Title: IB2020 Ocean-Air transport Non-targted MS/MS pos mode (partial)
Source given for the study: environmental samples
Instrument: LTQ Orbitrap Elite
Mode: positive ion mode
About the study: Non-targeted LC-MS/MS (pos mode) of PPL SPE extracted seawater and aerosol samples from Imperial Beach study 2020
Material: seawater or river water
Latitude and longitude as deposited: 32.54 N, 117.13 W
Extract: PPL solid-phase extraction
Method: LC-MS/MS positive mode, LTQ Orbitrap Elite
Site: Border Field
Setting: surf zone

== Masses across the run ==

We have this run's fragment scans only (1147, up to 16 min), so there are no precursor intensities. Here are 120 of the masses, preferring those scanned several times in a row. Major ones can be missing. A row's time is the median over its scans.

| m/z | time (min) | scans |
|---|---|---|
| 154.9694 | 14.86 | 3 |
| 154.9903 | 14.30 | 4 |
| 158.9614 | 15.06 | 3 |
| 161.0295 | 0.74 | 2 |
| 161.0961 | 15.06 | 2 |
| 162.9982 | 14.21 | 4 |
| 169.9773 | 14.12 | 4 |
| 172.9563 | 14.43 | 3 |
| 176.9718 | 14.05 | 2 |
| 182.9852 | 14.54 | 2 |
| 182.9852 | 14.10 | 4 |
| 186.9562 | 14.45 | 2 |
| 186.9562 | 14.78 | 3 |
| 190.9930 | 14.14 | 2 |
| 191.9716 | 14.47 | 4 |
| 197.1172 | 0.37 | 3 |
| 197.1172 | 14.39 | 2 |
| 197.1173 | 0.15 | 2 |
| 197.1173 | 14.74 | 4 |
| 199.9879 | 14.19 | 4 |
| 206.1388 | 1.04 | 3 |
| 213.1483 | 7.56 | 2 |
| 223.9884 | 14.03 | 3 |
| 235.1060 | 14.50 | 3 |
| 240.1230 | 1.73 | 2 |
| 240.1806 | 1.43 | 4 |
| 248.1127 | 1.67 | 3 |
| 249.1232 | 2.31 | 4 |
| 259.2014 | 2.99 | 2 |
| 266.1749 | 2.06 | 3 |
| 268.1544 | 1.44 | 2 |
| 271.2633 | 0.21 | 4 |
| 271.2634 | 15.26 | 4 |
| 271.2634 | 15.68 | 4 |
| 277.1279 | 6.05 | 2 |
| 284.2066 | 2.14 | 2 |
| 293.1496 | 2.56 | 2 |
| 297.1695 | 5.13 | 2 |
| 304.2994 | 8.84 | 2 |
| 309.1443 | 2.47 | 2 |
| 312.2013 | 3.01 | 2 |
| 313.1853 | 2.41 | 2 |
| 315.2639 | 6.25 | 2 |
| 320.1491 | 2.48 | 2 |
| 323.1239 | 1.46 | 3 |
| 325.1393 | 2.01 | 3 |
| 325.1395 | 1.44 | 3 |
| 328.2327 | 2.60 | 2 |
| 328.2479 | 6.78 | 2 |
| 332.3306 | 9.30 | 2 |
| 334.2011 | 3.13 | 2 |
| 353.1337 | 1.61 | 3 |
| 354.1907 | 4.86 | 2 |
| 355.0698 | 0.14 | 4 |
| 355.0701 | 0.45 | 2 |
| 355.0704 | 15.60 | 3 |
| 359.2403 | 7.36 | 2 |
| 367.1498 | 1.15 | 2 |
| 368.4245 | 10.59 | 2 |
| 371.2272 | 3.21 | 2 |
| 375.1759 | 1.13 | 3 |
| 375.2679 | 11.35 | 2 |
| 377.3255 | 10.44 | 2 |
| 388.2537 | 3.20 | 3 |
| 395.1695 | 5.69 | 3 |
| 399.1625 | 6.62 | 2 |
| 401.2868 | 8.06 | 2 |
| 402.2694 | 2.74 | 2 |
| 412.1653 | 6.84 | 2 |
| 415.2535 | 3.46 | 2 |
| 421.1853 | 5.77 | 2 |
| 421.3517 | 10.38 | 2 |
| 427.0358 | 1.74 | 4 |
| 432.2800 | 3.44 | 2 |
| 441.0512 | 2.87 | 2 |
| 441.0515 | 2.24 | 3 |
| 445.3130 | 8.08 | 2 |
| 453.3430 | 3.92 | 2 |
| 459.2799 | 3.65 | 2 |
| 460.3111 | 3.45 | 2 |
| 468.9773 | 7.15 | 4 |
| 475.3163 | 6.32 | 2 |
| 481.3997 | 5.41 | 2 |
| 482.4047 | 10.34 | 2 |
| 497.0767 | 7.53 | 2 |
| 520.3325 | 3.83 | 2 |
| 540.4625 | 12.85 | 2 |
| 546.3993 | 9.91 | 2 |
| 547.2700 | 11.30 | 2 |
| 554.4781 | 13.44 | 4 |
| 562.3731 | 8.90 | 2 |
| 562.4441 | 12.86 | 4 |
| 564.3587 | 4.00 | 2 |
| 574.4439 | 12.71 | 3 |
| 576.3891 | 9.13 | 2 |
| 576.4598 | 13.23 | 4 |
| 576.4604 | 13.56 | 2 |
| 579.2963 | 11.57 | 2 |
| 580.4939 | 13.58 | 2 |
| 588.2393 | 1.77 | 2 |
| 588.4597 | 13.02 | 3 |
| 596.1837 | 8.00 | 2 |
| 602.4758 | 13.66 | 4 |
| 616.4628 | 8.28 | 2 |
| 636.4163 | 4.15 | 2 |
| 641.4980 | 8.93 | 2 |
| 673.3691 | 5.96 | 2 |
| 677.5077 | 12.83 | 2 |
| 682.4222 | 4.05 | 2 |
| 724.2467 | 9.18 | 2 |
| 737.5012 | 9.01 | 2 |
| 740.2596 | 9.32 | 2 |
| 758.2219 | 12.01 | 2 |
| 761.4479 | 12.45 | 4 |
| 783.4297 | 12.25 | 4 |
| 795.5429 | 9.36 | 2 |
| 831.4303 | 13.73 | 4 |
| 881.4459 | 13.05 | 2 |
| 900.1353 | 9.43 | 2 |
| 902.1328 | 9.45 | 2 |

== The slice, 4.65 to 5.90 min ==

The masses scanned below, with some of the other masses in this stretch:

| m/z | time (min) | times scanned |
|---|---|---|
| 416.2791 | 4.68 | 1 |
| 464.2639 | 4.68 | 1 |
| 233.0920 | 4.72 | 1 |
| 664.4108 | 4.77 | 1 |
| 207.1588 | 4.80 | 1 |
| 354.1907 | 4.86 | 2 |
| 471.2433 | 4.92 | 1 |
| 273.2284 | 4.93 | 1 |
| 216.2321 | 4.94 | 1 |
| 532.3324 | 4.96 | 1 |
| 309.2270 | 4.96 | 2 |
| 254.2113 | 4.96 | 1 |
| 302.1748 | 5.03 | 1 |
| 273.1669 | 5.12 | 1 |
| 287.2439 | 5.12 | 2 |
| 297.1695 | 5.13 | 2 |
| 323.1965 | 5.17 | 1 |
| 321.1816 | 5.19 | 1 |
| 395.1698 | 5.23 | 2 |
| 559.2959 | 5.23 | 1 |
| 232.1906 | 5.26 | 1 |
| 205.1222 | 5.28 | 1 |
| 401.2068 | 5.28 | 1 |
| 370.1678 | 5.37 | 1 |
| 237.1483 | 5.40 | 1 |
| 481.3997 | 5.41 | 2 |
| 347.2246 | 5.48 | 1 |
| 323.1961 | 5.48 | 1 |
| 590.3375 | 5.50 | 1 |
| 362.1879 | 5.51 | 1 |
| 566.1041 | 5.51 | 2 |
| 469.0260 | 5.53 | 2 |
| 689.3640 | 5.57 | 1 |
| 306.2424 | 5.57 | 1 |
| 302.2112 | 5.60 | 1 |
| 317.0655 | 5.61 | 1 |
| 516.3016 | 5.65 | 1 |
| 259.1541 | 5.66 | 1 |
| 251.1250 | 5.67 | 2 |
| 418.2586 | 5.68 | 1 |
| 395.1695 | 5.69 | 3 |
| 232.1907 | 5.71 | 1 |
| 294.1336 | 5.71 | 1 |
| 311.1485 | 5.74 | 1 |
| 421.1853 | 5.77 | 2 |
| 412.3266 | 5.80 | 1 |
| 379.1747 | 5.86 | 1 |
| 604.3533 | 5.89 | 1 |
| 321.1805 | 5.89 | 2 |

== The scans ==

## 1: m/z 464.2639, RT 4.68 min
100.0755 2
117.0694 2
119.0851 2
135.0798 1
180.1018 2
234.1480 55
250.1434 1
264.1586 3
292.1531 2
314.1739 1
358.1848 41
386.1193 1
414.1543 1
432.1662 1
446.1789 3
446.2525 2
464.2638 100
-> Tentative composition C25H38NO7+.
Peaks: 234.1480 C14H20NO2+; 264.1586 C15H22NO3+; 358.1848 C17H28NO7+; 446.2525 C25H36NO6+; 464.2638 precursor

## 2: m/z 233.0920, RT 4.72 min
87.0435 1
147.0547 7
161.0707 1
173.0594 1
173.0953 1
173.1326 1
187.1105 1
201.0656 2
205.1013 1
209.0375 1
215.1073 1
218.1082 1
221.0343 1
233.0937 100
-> Losses from the precursor: CH4O to 201.0656. Tentative formulas, best first: C12H13N2O3+ 0.85. Top candidate: [M+H]+ of C12H12N2O3. Under C12H13N2O3+: fragments: 201.0656 C11H9N2O2+, 173.0594 C11H9O2+, 161.0707 C9H9N2O+, 147.0547 C8H7N2O+, 87.0435 C4H7O2+. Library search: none.

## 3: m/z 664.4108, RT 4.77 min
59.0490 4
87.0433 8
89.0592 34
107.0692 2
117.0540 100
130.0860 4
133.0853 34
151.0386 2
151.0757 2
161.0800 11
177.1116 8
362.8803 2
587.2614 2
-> Likely formula C29H58O15 ([M+NH4]+, ion C29H62NO15+).
Candidates for C29H58O15 [M+NH4]+, with the chance of each: CCOCCOCCOCCOCCOCCOCCOCCOCCOCCOCCOCCOCCOCC(=O)OC: 17%; CCOC(=O)CCOCCOCCOCCOCCOCCOCCOCCOCCOCCOCCOCCOCCO: 5%; not listed: 78%
Peaks: 59.0490 C3H7O+; 87.0433 C4H7O2+; 89.0592 C4H9O2+; 117.0540 C5H9O3+; 133.0853 C6H13O3+; 161.0800 C7H13O4+; 177.1116 C8H17O4+

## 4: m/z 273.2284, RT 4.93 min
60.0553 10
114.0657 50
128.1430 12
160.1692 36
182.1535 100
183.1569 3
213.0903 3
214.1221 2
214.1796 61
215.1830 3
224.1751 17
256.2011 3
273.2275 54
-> Likely formula C13H28N4O2 ([M+H]+, ion C13H29N4O2+).
Peaks: 114.0657 C4H8N3O+; 128.1430 C8H18N+; 160.1692 C9H22NO+; 182.1535 C11H20NO+; 214.1796 C12H24NO2+; 224.1751 C12H22N3O+; 273.2275 precursor

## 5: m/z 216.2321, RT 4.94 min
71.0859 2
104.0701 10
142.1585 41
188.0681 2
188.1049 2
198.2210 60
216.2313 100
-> Likely formula C13H29NO ([M+H]+, ion C13H30NO+).
Peaks: 142.1585 C9H20N+; 198.2210 C13H28N+; 216.2313 precursor

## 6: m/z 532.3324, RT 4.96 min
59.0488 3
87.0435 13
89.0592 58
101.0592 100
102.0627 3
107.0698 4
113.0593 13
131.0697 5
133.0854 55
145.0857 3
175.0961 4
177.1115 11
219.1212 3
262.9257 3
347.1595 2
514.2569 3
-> Level 3: related to the [M+NH4]+ ion of undecaethylene glycol, OCCOCCOCCOCCOCCOCCOCCOCCOCCOCCOCCO, with +C (+12.0000 Da). So [M+NH4]+ of C23H46O12. The link is tentative.
Peaks: 87.0435 C4H7O2+; 89.0592 C4H9O2+; 101.0592 C5H9O2+; 131.0697 C6H11O3+; 133.0854 C6H13O3+; 145.0857 C7H13O3+; 175.0961 C8H15O4+; 177.1115 C8H17O4+

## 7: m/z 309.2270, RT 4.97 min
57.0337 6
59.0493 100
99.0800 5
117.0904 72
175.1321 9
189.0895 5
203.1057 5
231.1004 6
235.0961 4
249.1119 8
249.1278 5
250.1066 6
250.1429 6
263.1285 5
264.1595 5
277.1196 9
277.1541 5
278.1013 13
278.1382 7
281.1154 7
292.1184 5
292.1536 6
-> Tentatively PPG (5), CC(O)COC(C)COC(C)COC(C)COC(C)CO or a related isomer (C15H32O6, [M+H]+). This scan alone may not settle the call.
Candidates for C15H32O6 [M+H]+, with the chance of each: PPG (5), CC(O)COC(C)COC(C)COC(C)COC(C)CO: 41%; CC(O)COC(C)COCC(C)OCC(C)OCC(C)O: 8%; not listed: 51%
Peaks: 57.0337 C3H5O+; 59.0493 C3H7O+; 99.0800 C6H11O+; 117.0904 C6H13O2+; 175.1321 C9H19O3+

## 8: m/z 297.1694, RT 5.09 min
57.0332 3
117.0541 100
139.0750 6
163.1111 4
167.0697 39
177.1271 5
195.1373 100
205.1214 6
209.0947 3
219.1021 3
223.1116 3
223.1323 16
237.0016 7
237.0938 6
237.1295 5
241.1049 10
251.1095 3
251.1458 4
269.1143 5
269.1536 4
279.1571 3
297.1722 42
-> Tentative composition C16H25O5+.
Peaks: 117.0541 C5H9O3+; 139.0750 C8H11O2+; 167.0697 C9H11O3+; 177.1271 C12H17O+; 195.1373 C12H19O2+; 205.1214 C13H17O2+; 223.1323 C13H19O3+

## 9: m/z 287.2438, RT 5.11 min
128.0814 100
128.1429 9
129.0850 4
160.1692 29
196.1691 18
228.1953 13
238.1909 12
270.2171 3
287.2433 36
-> Likely formula C14H30N4O2 ([M+H]+, ion C14H31N4O2+).
Peaks: 128.0814 C5H10N3O+; 128.1429 C8H18N+; 160.1692 C9H22NO+; 196.1691 C12H22NO+; 228.1953 C13H26NO2+; 238.1909 C13H24N3O+; 287.2433 precursor

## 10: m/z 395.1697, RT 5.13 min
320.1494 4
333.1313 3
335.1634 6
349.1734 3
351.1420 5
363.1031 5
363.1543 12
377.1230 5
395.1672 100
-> Ion formula C20H27O8+; adduct and structure open. This scan alone may not settle the call.

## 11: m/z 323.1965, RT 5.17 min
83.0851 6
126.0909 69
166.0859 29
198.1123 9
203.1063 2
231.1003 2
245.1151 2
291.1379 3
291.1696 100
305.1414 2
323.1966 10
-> Ion formula C17H27N2O4+; adduct and structure open. This scan alone may not settle the call.
Peaks: 83.0851 C6H11+; 126.0909 C7H12NO+; 166.0859 C9H12NO2+; 198.1123 C10H16NO3+; 291.1696 C16H23N2O3+; 323.1966 precursor

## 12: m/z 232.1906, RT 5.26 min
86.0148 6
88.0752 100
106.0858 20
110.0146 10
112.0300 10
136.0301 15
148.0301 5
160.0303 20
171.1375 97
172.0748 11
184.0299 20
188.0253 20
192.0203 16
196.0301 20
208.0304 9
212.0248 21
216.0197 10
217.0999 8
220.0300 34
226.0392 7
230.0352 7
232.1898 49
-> Likely formula C12H25NO3 ([M+H]+, ion C12H26NO3+).
Candidates for C12H25NO3 [M+H]+, with the chance of each: N,N-bis(2-hydroxyethyl)octanamide, CCCCCCCC(=O)N(CCO)CCO: 26%; not listed: 74%
Peaks: 88.0752 C4H10NO+; 106.0858 C4H12NO2+; 171.1375 C10H19O2+; 232.1898 precursor

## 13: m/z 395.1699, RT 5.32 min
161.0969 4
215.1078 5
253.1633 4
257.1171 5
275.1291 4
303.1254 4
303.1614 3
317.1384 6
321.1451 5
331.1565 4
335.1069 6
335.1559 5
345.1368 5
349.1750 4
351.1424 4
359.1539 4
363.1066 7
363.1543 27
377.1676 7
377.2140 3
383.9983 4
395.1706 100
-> Ion formula C20H27O8+; adduct and structure open. This scan alone may not settle the call.

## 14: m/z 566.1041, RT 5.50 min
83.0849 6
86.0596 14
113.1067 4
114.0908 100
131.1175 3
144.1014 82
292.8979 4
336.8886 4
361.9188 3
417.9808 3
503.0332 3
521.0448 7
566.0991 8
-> By mass alone: 144.1014 C7H14NO2+, 114.0908 C6H12NO+, 86.0596 C4H8NO+, 83.0849 C6H11+. No formula scored well. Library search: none.

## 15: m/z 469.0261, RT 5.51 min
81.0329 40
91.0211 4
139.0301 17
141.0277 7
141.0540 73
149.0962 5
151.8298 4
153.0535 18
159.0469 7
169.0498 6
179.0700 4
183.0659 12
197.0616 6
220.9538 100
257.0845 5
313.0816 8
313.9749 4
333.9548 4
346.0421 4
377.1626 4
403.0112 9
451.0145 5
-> By mass alone: 169.0498 C9H5N4+, 141.0540 C7H9O3+, 81.0329 C5H5O+. No formula scored well. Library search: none.

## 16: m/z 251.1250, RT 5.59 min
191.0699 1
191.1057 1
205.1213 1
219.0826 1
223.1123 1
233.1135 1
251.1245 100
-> Tentative composition C12H20NaO4+. This scan alone may not settle the call.

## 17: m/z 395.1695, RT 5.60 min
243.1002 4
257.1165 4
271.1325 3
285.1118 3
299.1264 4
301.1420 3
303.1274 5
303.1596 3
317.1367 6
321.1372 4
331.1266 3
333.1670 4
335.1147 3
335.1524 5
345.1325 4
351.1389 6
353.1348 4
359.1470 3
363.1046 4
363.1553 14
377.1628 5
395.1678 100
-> Tentative composition C20H27O8+.

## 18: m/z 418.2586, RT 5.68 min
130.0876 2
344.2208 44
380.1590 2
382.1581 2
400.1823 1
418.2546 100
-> Likely formula C24H35NO5 ([M+H]+, ion C24H36NO5+).
Candidates for C24H35NO5 [M+H]+, with the chance of each: 8-acetylheterophyllisine, CCN1CC2(C)CCC(OC)C34C5CC6CCC(OC(C)=O)(C(CC23)C14)C5C(=O)O6: 37%; not listed: 63%
Peaks: 344.2208 C21H30NO3+; 418.2546 precursor

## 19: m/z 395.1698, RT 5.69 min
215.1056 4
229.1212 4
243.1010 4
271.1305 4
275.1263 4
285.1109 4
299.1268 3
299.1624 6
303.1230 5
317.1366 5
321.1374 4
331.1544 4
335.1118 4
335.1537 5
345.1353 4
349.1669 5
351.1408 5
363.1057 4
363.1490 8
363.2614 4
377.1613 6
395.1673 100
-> Likely formula C20H26O8 ([M+H]+, ion C20H27O8+).
Candidates for C20H26O8 [M+H]+, with the chance of each: COC(=O)C(C)C1OC(=O)C=C2C1C(O)C1OC(=O)C3(C)CCC(O)C2(C)C13: 19%; COC(=O)C1CC(OC(C)=O)C(=O)C2C1(C)CCC1C(=O)OC(C=O)CC12C: 3%; not listed: 78%
Peaks: 215.1056 C14H15O2+; 229.1212 C15H17O2+; 243.1010 C15H15O3+; 275.1263 C16H19O4+; 285.1109 C17H17O4+; 299.1268 C18H19O4+; 299.1624 C19H23O3+; 317.1366 C18H21O5+; 335.1118 C17H19O7+; 395.1673 precursor

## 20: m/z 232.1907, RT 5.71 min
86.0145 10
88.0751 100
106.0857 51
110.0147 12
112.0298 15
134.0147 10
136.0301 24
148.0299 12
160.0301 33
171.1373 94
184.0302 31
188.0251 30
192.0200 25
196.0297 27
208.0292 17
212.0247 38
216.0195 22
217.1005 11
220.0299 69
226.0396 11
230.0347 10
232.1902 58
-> Likely formula C12H25NO3 ([M+H]+, ion C12H26NO3+).

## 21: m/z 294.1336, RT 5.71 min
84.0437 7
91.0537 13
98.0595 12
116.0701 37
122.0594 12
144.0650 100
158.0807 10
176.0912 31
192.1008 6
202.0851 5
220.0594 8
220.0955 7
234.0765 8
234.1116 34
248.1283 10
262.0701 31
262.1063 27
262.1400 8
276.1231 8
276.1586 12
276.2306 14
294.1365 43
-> Tentatively dimethyl 2-[(2-phenylacetyl)amino]pentanedioate, COC(=O)CCC(NC(=O)Cc1ccccc1)C(=O)OC (C15H19NO5, [M+H]+). Class: Carboxylic acids and derivatives.
Candidates for C15H19NO5 [M+H]+, with the chance of each: dimethyl 2-[(2-phenylacetyl)amino]pentanedioate, COC(=O)CCC(NC(=O)Cc1ccccc1)C(=O)OC: 53%; 2-(3-phenylpropanoylamino)hexanedioic acid, O=C(O)CCCC(NC(=O)CCc1ccccc1)C(=O)O: 9%; not listed: 38%
Peaks: 84.0437 C4H6NO+; 91.0537 C7H7+; 98.0595 C5H8NO+; 116.0701 C5H10NO2+; 122.0594 C7H8NO+; 144.0650 C6H10NO3+; 158.0807 C7H12NO3+; 176.0912 C7H14NO4+; 192.1008 C11H14NO2+; 202.0851 C12H12NO2+; 220.0594 C11H10NO4+; 220.0955 C12H14NO3+; 234.1116 C13H16NO3+; 262.1063 C14H16NO4+

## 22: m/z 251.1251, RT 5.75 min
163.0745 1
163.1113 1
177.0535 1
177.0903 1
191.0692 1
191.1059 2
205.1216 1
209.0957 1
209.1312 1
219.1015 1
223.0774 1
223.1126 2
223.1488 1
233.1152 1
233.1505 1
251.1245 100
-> Likely formula C12H20O4 ([M+Na]+, ion C12H20NaO4+).

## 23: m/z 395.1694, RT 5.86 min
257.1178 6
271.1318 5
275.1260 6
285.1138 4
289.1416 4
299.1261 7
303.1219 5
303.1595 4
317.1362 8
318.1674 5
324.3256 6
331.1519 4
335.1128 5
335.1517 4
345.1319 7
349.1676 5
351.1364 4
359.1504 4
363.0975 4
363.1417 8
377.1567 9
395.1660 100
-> Likely formula C20H26O8 ([M+H]+, ion C20H27O8+).

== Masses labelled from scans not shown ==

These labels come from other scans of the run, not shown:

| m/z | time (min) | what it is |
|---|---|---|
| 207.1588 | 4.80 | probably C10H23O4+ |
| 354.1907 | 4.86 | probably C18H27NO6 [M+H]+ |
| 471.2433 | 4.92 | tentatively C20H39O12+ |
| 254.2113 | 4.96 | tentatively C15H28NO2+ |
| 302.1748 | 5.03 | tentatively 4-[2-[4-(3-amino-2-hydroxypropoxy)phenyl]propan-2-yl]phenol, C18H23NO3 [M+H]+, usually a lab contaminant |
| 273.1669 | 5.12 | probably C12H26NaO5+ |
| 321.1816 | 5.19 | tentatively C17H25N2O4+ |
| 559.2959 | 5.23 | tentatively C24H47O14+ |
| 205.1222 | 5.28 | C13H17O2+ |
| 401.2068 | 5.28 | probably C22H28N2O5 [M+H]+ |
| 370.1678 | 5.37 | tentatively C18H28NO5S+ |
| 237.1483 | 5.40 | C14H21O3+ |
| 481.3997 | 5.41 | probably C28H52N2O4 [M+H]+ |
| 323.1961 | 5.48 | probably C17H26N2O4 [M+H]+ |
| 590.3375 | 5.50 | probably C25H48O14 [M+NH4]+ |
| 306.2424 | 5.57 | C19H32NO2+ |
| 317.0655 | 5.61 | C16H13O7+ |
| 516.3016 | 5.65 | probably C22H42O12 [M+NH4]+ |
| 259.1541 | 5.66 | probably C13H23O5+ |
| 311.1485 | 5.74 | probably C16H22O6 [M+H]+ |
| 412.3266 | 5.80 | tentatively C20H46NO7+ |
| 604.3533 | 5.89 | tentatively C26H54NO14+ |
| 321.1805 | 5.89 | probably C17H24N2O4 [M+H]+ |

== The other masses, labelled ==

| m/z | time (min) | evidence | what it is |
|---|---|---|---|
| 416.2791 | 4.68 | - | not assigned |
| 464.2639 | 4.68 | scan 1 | tentatively C25H38NO7+ |
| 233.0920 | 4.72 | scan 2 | not assigned |
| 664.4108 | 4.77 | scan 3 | probably C29H58O15 [M+NH4]+ |
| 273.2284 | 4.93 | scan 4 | probably C13H28N4O2 [M+H]+ |
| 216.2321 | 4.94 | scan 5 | probably C13H29NO [M+H]+ |
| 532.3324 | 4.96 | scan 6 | probably C23H46O12 [M+NH4]+ |
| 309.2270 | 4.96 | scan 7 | tentatively PPG (5) or an isomer, C15H32O6 [M+H]+, usually a lab contaminant |
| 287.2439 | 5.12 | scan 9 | probably C14H30N4O2 [M+H]+ |
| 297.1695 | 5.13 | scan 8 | tentatively C16H25O5+ |
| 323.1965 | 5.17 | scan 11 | probably C17H27N2O4+ |
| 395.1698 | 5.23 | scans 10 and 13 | probably C20H27O8+ |
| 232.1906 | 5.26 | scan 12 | probably C12H25NO3 [M+H]+ |
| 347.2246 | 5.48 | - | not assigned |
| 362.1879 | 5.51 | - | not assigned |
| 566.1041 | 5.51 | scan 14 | not assigned |
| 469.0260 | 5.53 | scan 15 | not assigned |
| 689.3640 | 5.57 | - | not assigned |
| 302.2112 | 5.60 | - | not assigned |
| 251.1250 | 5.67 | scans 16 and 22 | probably C12H20O4 [M+Na]+ |
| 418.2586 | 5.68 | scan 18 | probably C24H35NO5 [M+H]+ |
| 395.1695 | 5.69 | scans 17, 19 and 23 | probably C20H26O8 [M+H]+ |
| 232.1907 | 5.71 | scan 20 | probably C12H25NO3 [M+H]+ |
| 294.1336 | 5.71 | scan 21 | tentatively dimethyl 2-[(2-phenylacetyl)amino]pentanedioate, C15H19NO5 [M+H]+ |
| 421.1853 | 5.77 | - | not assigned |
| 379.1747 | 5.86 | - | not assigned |